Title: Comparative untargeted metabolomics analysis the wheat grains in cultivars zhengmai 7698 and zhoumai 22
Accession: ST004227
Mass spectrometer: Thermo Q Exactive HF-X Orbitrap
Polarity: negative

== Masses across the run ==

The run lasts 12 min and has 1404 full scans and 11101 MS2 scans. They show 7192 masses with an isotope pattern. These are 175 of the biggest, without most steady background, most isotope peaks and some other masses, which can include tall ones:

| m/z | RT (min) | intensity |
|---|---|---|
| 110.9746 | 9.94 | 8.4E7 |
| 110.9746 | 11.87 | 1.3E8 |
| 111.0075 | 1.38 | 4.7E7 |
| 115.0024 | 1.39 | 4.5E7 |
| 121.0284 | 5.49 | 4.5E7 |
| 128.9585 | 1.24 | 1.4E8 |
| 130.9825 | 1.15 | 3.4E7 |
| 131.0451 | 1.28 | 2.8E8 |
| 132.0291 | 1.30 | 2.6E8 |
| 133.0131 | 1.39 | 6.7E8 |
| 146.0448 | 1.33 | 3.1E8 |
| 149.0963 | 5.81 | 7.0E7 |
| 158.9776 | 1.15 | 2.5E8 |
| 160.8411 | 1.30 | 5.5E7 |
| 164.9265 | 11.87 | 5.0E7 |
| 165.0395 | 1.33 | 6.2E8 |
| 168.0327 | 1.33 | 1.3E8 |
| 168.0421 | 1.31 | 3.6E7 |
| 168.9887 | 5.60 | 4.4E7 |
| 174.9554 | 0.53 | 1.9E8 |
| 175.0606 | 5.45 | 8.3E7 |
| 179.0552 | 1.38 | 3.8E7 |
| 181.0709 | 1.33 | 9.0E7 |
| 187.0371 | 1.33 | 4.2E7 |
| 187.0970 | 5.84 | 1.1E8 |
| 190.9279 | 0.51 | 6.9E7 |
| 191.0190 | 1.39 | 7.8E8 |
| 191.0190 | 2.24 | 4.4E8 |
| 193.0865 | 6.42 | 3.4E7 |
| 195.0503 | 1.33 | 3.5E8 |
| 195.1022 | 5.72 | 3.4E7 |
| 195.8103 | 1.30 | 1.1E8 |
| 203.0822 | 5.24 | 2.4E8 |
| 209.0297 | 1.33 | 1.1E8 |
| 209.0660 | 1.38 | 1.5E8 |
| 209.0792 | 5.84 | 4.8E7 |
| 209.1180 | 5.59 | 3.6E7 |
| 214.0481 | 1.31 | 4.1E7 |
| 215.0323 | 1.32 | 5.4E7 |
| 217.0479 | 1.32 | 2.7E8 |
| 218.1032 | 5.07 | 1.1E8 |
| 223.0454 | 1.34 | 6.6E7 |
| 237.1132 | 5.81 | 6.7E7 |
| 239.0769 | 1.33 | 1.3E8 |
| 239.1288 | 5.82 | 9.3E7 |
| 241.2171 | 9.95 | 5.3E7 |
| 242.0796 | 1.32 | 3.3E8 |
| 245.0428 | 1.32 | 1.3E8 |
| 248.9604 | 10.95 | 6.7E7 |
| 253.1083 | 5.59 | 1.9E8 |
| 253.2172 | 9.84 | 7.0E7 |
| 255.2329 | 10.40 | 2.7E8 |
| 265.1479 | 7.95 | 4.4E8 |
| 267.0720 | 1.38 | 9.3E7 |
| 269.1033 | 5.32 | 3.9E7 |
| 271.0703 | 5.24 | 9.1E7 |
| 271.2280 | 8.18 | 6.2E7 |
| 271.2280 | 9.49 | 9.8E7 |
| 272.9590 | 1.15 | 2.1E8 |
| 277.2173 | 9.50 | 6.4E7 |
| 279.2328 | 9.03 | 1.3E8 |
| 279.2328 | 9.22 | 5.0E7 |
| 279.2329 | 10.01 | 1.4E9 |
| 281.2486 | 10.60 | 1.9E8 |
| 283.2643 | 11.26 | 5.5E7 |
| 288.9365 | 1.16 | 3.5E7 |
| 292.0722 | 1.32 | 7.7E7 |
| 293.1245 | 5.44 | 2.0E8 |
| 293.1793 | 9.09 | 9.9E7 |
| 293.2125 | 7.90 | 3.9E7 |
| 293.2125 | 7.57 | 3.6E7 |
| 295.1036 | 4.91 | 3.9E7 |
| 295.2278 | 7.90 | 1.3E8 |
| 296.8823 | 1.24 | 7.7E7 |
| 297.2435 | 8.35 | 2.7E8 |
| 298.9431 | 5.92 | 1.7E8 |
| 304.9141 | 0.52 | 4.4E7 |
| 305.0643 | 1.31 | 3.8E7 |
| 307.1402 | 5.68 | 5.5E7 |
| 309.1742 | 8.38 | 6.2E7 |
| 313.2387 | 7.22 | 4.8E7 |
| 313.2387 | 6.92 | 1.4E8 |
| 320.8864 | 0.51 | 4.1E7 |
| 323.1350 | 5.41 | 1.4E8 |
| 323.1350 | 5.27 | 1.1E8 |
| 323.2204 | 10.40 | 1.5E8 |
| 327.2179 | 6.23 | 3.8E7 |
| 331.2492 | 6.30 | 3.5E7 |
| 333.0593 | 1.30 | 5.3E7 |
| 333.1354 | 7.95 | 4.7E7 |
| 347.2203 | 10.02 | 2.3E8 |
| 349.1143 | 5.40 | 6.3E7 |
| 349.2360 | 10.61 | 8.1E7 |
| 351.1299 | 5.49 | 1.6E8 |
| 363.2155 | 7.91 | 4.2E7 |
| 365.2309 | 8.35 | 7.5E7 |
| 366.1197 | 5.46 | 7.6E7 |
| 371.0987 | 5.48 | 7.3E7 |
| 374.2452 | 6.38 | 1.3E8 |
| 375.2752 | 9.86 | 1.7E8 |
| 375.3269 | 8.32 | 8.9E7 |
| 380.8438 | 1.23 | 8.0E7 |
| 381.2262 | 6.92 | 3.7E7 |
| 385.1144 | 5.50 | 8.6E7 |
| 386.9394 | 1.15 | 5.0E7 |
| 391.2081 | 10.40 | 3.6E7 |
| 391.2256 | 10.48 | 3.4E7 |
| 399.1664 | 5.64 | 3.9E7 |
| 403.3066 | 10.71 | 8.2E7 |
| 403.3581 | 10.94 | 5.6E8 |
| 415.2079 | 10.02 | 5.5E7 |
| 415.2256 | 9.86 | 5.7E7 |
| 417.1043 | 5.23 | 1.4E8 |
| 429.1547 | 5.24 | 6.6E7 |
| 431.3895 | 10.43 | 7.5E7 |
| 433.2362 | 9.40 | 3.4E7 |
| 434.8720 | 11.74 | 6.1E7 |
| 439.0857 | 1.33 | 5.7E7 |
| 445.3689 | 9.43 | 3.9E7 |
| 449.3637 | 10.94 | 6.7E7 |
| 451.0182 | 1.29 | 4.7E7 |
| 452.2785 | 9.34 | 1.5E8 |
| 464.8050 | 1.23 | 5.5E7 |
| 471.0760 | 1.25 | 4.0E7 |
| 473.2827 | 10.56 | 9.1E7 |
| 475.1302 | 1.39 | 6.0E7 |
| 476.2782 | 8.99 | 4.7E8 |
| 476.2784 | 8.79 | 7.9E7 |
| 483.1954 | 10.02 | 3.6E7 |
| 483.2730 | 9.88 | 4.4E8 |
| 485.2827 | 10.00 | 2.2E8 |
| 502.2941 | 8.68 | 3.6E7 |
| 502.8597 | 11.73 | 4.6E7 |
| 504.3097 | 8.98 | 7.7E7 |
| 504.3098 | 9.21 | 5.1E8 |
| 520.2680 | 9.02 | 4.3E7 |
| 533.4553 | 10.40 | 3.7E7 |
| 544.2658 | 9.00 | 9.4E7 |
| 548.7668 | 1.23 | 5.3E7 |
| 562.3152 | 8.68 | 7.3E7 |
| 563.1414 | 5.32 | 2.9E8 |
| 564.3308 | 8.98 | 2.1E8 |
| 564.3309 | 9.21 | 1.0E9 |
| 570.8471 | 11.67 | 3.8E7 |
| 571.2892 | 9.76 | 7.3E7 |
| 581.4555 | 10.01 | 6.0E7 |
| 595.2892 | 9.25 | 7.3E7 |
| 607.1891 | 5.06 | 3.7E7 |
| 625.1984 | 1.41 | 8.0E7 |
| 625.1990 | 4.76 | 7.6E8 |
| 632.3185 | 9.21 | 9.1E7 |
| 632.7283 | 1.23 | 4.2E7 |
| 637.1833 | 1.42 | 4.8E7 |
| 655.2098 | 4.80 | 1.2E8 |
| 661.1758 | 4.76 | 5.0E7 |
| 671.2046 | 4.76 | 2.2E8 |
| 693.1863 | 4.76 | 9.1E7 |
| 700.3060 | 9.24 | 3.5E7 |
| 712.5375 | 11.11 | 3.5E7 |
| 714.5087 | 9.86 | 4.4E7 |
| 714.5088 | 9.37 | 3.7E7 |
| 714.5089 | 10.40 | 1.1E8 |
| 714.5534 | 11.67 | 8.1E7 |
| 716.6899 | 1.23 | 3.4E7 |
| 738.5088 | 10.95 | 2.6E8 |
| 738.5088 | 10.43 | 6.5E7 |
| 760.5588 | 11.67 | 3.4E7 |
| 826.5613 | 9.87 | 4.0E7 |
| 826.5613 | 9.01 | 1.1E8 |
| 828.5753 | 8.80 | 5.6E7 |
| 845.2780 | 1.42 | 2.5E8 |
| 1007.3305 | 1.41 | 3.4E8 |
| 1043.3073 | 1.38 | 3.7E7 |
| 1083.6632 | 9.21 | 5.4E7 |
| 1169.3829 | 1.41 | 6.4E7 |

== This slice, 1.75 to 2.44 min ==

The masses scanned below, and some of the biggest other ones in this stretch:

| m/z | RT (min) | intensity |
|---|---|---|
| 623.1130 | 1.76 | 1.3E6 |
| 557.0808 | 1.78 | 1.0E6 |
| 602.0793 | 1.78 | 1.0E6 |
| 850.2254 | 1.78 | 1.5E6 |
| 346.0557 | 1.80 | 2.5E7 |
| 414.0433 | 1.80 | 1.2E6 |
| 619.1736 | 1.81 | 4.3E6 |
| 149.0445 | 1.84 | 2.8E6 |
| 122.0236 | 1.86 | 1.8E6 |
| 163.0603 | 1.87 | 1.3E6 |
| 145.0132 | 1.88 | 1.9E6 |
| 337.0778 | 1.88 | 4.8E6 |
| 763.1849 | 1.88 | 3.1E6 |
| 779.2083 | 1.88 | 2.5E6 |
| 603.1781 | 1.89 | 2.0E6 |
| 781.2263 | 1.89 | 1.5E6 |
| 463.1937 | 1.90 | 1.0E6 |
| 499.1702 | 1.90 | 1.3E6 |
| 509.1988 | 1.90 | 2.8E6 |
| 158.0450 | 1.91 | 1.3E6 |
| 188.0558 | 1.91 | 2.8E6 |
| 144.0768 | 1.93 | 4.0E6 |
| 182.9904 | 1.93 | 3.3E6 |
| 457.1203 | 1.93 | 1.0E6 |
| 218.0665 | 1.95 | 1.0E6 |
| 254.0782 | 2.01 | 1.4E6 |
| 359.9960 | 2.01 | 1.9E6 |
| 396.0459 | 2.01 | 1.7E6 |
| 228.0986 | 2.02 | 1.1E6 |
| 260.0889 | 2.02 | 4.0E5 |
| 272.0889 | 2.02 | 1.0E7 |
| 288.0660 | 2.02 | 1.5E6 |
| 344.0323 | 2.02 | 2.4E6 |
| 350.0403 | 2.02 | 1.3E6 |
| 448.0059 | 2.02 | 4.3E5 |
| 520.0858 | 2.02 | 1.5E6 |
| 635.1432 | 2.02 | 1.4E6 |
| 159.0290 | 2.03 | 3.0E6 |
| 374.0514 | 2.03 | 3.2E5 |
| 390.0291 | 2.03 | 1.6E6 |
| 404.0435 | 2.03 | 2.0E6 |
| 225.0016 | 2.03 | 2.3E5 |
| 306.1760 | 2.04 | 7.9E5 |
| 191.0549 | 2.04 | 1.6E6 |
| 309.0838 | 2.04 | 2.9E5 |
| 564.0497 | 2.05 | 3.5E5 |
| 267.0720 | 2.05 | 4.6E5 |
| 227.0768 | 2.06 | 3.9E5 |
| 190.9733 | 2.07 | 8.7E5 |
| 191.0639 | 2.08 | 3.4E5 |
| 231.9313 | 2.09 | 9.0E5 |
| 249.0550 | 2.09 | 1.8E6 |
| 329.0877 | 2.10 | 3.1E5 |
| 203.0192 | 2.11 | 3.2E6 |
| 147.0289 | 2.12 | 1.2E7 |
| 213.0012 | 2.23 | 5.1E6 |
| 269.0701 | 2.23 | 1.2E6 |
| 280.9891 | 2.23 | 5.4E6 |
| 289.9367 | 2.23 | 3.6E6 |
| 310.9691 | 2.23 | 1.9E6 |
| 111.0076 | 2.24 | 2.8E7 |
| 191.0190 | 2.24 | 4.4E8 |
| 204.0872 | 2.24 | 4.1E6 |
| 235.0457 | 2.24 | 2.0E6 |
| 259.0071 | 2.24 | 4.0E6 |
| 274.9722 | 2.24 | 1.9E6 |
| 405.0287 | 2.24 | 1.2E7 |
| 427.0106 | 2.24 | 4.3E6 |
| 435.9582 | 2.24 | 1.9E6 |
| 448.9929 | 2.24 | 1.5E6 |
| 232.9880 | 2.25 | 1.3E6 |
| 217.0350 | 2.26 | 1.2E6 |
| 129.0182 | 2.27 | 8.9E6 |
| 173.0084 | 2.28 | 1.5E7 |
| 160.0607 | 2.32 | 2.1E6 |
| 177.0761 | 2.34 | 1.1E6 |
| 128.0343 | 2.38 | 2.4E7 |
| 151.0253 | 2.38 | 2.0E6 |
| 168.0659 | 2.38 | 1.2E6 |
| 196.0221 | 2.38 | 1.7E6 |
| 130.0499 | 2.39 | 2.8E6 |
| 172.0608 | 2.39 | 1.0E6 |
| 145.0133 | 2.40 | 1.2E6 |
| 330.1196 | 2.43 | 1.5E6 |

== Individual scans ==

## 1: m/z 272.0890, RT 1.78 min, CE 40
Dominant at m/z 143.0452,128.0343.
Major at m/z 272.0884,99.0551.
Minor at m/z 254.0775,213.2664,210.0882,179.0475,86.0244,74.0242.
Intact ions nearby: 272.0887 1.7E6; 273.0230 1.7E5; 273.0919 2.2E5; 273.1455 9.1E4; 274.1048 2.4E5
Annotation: The ion is C10H14N3O6-. Class: Carboxylic acids and derivatives.
Annotated peaks: m/z 74.0242 C2H4NO2-; m/z 86.0244 C3H4NO2-; m/z 99.0551 C4H7N2O-; m/z 128.0343 C5H6NO3-; m/z 143.0452 C5H7N2O3-; m/z 254.0775 C10H12N3O5- (loss of H2O); m/z 272.0884 C10H14N3O6- precursor

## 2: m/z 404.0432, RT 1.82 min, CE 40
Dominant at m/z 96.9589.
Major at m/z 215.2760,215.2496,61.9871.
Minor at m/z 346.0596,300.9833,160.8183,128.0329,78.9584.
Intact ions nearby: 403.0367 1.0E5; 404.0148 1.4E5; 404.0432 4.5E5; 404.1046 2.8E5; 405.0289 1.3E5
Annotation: Likely inorganic or metal-containing ion.

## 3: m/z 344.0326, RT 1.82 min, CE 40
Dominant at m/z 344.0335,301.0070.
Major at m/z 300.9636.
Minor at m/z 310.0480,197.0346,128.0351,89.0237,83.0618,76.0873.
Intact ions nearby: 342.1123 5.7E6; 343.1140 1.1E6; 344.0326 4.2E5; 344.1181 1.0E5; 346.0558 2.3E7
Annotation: Unassigned.

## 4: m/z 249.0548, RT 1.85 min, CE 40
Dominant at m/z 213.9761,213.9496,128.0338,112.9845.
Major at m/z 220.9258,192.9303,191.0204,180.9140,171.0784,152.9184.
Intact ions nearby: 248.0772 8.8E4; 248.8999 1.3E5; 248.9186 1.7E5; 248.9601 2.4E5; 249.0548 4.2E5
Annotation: Tentative composition C8H13N2O5S-. Much of the strong signal is not assigned to this ion. The spectrum may be mixed.

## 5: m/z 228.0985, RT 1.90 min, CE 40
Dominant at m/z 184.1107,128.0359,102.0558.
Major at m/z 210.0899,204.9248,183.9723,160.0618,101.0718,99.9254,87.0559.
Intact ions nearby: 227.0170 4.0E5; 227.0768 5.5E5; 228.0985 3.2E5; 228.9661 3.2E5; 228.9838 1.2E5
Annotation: Unassigned.

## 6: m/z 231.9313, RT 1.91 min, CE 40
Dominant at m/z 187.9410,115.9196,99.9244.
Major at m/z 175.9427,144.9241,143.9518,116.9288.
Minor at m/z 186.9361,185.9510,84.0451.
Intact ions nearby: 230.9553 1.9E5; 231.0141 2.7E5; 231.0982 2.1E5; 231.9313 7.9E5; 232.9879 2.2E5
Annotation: Likely inorganic or metal-containing ion.

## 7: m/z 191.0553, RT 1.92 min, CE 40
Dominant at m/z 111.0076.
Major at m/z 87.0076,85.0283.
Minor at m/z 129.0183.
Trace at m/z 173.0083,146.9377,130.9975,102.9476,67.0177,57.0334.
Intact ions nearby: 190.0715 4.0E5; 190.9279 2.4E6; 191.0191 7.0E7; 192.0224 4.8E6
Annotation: The ion is C7H11O6-.
Annotated peaks: m/z 57.0334 C3H5O-; m/z 85.0283 C4H5O2-; m/z 87.0076 C3H3O3-; m/z 111.0076 C5H3O3-; m/z 129.0183 C5H5O4- (loss of C2H6O2)

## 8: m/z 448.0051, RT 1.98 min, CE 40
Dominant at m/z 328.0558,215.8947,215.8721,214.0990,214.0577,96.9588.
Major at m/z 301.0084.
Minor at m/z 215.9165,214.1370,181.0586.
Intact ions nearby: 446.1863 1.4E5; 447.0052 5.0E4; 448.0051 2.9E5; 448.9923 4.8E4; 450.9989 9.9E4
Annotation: Likely inorganic or metal-containing ion. A better scan would help confirm this.

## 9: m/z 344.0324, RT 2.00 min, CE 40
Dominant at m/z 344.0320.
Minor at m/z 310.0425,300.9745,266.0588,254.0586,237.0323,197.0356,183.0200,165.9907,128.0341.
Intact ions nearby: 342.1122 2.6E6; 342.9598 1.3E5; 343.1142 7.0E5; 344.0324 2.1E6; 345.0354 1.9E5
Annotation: Mass differences fit H2S to 310.0425.

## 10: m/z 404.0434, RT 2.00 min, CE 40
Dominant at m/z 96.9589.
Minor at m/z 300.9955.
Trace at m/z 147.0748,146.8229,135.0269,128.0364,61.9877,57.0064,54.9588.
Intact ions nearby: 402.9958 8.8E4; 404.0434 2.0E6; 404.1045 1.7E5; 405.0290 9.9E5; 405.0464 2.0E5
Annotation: Likely inorganic or metal-containing ion. A better scan would help confirm this.

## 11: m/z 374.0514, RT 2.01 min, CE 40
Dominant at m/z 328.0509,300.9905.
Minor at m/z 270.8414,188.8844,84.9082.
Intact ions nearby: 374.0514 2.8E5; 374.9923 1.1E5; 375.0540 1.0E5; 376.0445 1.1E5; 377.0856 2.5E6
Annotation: Likely inorganic or metal-containing ion. A better scan would help confirm this.

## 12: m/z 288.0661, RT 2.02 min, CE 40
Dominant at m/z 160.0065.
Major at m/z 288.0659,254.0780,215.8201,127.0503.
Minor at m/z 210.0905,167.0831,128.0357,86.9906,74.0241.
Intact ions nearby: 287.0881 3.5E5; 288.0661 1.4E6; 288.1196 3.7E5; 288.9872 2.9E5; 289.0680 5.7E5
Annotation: No annotation.

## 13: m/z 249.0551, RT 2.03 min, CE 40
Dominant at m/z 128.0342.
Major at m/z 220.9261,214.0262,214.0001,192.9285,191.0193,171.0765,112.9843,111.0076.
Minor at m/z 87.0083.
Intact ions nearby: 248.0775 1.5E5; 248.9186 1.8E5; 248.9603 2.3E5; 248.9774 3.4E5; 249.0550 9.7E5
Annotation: Tentatively gamma-Glutamylcysteine, NC(CCC(=O)NC(CS)C(=O)O)C(=O)O (C8H14N2O5S, [M-H]-). Much of the strong signal is not assigned to this ion.

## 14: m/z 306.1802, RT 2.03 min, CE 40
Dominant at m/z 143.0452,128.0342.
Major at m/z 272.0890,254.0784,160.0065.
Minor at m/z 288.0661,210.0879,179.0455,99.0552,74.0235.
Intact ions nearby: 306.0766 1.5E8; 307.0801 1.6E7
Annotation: Unknown. The spectrum may be mixed.

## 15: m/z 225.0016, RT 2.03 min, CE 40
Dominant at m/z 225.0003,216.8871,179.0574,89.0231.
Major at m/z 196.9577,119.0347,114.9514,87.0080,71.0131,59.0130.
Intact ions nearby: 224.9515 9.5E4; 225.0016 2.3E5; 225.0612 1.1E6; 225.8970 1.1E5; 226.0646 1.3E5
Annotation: The ion is C7H6NaO7-. Another ion of the same compound would help confirm this. Much of the strong signal is not assigned to this ion. The spectrum may be mixed.

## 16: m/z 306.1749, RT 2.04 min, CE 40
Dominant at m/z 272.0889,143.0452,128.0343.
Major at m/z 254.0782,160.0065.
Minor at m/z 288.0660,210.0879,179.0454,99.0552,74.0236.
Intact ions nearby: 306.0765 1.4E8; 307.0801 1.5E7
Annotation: Unassigned. The spectrum may be mixed.

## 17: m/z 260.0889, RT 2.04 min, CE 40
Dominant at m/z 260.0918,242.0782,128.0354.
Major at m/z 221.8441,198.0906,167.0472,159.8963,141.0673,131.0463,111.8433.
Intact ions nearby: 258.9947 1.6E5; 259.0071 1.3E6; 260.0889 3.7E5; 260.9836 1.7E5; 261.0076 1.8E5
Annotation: Unassigned. The spectrum may be mixed.

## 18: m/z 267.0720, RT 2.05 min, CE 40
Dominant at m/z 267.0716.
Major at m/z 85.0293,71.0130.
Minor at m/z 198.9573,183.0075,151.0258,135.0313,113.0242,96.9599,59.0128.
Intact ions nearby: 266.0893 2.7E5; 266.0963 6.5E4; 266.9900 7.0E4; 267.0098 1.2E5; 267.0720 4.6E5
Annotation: The ion is C9H15O9-.

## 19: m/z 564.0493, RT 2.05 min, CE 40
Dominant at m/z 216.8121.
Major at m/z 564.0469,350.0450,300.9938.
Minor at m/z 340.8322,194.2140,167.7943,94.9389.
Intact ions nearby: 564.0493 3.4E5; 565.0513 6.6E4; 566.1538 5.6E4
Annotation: Likely inorganic or metal-containing ion.

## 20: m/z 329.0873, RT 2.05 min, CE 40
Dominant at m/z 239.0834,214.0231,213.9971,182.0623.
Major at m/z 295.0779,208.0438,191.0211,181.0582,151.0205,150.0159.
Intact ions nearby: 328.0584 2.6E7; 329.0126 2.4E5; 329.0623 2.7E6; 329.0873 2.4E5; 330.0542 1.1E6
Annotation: Tentative composition C14H17O9-. A better scan would help confirm this. The spectrum may be mixed.

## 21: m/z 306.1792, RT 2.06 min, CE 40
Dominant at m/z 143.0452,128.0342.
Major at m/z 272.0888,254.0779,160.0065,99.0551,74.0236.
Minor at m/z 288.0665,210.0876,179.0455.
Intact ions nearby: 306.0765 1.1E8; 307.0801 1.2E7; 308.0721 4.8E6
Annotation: Unknown. The spectrum may be mixed.

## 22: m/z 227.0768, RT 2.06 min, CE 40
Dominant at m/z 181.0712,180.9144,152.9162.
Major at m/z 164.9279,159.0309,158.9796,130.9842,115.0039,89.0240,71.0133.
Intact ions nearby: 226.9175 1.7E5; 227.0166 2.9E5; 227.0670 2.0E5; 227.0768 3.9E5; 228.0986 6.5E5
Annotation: The ion is C7H15O8-. The spectrum may be mixed.

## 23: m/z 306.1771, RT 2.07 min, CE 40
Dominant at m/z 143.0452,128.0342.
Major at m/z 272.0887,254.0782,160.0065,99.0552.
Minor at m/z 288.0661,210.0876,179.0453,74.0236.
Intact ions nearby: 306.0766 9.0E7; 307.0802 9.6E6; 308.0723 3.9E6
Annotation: Not annotated. The spectrum may be mixed.

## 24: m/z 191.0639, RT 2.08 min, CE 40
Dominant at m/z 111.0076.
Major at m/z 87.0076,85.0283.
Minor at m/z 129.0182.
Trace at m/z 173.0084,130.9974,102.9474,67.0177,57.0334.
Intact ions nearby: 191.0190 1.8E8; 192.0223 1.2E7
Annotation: Unknown. The spectrum may be mixed.

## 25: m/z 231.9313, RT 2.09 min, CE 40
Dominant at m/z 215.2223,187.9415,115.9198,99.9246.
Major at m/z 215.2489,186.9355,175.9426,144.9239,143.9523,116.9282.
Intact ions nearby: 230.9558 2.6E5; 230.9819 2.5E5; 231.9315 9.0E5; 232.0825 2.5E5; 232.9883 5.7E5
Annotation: Likely inorganic or metal-containing ion.

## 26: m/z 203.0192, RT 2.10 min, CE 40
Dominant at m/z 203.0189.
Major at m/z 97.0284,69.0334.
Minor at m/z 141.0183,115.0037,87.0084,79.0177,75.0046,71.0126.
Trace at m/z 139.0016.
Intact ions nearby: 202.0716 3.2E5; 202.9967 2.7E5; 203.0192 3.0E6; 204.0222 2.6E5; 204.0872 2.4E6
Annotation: Tentatively Daucic acid, O=C(O)C1=CC(O)C(O)C(C(=O)O)O1 (C7H8O7, [M-H]-).
Chance of each structure for C7H8O7 [M-H]-: 0.61 Daucic acid, O=C(O)C1=CC(O)C(O)C(C(=O)O)O1; 0.04 O=C(O)CC(O)C1OC(=O)C(O)=C1O; 0.35 something else
Annotated peaks: m/z 69.0334 C4H5O-; m/z 71.0126 C3H3O2-; m/z 79.0177 C5H3O-; m/z 87.0084 C3H3O3-; m/z 97.0284 C5H5O2-; m/z 115.0037 C4H3O4- (loss of C3H4O3); m/z 141.0183 C6H5O4- (loss of CH2O3); m/z 203.0189 C7H7O7- precursor

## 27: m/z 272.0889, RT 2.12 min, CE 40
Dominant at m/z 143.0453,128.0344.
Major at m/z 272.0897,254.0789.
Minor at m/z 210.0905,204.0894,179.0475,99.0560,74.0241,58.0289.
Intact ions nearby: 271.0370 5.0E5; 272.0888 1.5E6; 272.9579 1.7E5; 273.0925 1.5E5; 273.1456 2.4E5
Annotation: The ion is C10H14N3O6-. Class: Carboxylic acids and derivatives.
Annotated peaks: m/z 58.0289 C2H4NO-; m/z 74.0241 C2H4NO2-; m/z 99.0560 C4H7N2O-; m/z 128.0344 C5H6NO3-; m/z 143.0453 C5H7N2O3-; m/z 272.0897 C10H14N3O6- precursor

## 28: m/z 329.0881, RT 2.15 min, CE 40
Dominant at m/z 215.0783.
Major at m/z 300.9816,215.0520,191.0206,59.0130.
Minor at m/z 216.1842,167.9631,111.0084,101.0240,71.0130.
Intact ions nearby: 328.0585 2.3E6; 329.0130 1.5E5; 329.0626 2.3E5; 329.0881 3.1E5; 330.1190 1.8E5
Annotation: Tentative composition C14H17O9-. A better scan would help confirm this. The spectrum may be mixed.

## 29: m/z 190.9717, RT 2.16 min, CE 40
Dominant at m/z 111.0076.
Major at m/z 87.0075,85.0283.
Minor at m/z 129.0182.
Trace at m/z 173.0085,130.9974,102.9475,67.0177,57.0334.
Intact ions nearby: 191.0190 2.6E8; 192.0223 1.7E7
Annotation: No annotation. The spectrum may be mixed.

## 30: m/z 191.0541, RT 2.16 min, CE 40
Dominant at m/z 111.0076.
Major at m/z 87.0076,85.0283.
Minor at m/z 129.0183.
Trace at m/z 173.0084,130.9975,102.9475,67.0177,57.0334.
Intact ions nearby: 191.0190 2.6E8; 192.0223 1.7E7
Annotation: Unassigned. The spectrum may be mixed.

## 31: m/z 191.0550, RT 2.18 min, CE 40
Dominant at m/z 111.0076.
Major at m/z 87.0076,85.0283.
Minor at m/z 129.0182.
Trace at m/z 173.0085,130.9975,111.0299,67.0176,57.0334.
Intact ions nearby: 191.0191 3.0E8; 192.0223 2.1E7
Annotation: The ion is C7H11O6-.
Annotated peaks: m/z 57.0334 C3H5O-; m/z 85.0283 C4H5O2-; m/z 87.0076 C3H3O3-; m/z 111.0076 C5H3O3-; m/z 129.0182 C5H5O4- (loss of C2H6O2)

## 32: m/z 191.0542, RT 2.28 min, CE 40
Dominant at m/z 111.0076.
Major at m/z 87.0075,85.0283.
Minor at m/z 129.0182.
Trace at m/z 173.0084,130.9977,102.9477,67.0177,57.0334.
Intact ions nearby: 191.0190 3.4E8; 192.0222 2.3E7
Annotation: Not annotated. The spectrum may be mixed.

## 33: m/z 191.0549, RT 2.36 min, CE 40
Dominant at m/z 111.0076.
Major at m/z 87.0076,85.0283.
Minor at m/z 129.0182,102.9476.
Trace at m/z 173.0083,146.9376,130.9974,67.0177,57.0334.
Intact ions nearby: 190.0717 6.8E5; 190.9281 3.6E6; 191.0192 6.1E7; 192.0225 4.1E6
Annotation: The ion is C7H11O6-.
Annotated peaks: m/z 57.0334 C3H5O-; m/z 85.0283 C4H5O2-; m/z 87.0076 C3H3O3-; m/z 111.0076 C5H3O3-; m/z 129.0182 C5H5O4- (loss of C2H6O2)

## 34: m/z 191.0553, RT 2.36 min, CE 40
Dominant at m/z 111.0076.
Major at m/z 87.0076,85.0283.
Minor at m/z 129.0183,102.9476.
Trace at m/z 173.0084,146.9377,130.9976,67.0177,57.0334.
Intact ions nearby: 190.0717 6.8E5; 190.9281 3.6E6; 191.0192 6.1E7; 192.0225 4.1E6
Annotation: The ion is C7H11O6-.
Annotated peaks: m/z 57.0334 C3H5O-; m/z 85.0283 C4H5O2-; m/z 87.0076 C3H3O3-; m/z 111.0076 C5H3O3-; m/z 129.0183 C5H5O4- (loss of C2H6O2)

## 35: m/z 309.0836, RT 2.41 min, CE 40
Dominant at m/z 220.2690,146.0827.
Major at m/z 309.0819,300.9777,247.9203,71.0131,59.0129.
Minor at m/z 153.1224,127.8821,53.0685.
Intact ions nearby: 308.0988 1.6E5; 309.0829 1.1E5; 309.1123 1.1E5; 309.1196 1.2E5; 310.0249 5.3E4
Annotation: Unassigned. The spectrum may be mixed.

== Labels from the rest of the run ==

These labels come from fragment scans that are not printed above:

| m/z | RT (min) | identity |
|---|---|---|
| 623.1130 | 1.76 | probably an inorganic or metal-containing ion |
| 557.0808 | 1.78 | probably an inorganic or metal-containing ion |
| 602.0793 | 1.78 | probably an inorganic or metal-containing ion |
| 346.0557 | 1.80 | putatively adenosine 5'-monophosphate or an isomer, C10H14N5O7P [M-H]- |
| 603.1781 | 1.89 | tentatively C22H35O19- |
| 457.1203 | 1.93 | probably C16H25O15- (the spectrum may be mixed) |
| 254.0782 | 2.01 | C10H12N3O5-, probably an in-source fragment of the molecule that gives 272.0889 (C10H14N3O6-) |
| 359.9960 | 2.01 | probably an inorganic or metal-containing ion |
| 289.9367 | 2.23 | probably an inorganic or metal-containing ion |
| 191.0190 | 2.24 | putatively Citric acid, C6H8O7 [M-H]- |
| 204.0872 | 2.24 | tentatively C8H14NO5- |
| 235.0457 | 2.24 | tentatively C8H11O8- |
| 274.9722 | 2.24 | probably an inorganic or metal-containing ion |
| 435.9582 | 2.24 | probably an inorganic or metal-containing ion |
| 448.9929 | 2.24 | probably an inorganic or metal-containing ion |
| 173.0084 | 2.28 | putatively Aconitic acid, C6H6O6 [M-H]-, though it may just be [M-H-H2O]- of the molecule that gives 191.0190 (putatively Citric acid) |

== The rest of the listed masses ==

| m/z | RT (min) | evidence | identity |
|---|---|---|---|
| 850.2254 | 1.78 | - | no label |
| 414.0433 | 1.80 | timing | probably [M-H+HCOONa]- of the molecule that gives 346.0557 (putatively adenosine 5'-monophosphate or an isomer) |
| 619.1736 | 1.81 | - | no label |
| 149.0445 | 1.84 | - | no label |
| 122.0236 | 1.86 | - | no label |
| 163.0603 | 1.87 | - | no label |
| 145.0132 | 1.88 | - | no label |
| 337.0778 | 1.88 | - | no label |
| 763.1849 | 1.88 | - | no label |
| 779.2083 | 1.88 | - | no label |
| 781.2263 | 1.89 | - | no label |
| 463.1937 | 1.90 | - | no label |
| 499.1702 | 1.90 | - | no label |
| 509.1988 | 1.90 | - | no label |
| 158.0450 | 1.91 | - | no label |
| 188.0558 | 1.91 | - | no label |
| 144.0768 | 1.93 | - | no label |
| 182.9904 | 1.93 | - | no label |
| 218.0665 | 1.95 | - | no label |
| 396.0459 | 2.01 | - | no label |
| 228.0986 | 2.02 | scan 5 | no label |
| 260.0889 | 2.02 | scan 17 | no label |
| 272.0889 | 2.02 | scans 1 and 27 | C10H14N3O6- |
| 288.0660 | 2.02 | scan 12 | no label |
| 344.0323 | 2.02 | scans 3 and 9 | no label |
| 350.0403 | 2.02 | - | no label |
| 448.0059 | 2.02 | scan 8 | probably an inorganic or metal-containing ion |
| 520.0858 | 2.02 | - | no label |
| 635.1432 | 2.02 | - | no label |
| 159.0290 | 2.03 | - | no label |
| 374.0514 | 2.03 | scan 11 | probably an inorganic or metal-containing ion |
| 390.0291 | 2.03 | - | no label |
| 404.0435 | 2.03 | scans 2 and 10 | probably an inorganic or metal-containing ion |
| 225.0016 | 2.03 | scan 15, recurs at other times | probably C7H6NaO7- (the spectrum may be mixed) (perhaps background, or a peak's tail) |
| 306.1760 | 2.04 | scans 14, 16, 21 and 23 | no label |
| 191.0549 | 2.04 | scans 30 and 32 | no label |
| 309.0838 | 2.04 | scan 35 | no label |
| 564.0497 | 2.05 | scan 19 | probably an inorganic or metal-containing ion |
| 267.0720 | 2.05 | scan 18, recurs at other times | probably C9H15O9- (perhaps background, or a peak's tail) |
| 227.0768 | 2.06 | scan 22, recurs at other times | probably C7H15O8- (the spectrum may be mixed) (perhaps background, or a peak's tail) |
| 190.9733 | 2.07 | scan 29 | no label |
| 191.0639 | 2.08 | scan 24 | no label |
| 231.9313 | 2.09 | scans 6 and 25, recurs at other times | probably an inorganic or metal-containing ion (perhaps background, or a peak's tail) |
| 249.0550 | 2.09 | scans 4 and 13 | tentatively gamma-Glutamylcysteine, C8H14N2O5S [M-H]- (the spectrum may be mixed) |
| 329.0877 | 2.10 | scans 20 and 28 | tentatively C14H17O9- (the spectrum may be mixed) |
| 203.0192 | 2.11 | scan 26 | tentatively Daucic acid, C7H8O7 [M-H]- |
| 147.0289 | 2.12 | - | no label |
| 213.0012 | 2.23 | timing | probably [M+Na-2H]- of the molecule that gives 191.0190 (putatively Citric acid) |
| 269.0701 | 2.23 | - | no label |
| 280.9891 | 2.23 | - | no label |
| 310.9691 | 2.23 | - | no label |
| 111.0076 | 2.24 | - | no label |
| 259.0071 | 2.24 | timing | probably [M-H+HCOONa]- of the molecule that gives 191.0190 (putatively Citric acid) |
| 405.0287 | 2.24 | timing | probably [2M+Na-2H]- of the molecule that gives 191.0190 (putatively Citric acid) |
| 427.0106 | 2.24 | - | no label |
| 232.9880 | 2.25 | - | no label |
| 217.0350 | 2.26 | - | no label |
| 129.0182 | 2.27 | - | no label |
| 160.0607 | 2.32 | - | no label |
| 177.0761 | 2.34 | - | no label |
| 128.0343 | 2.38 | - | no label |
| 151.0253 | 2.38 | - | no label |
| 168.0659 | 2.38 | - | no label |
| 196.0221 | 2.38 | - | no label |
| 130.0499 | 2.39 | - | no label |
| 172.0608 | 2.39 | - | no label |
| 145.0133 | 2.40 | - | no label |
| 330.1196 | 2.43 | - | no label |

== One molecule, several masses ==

- At 1.80 min, 2 masses probably come from one molecule, putatively adenosine 5'-monophosphate or an isomer (C10H14N5O7P): 346.0557 [M-H]- and 414.0433 [M-H+HCOONa]-.
- At 2.24 min, 4 masses probably come from one molecule, putatively Citric acid (C6H8O7): 191.0190 [M-H]-, 213.0012 [M+Na-2H]-, 259.0071 [M-H+HCOONa]- and 405.0287 [2M+Na-2H]-.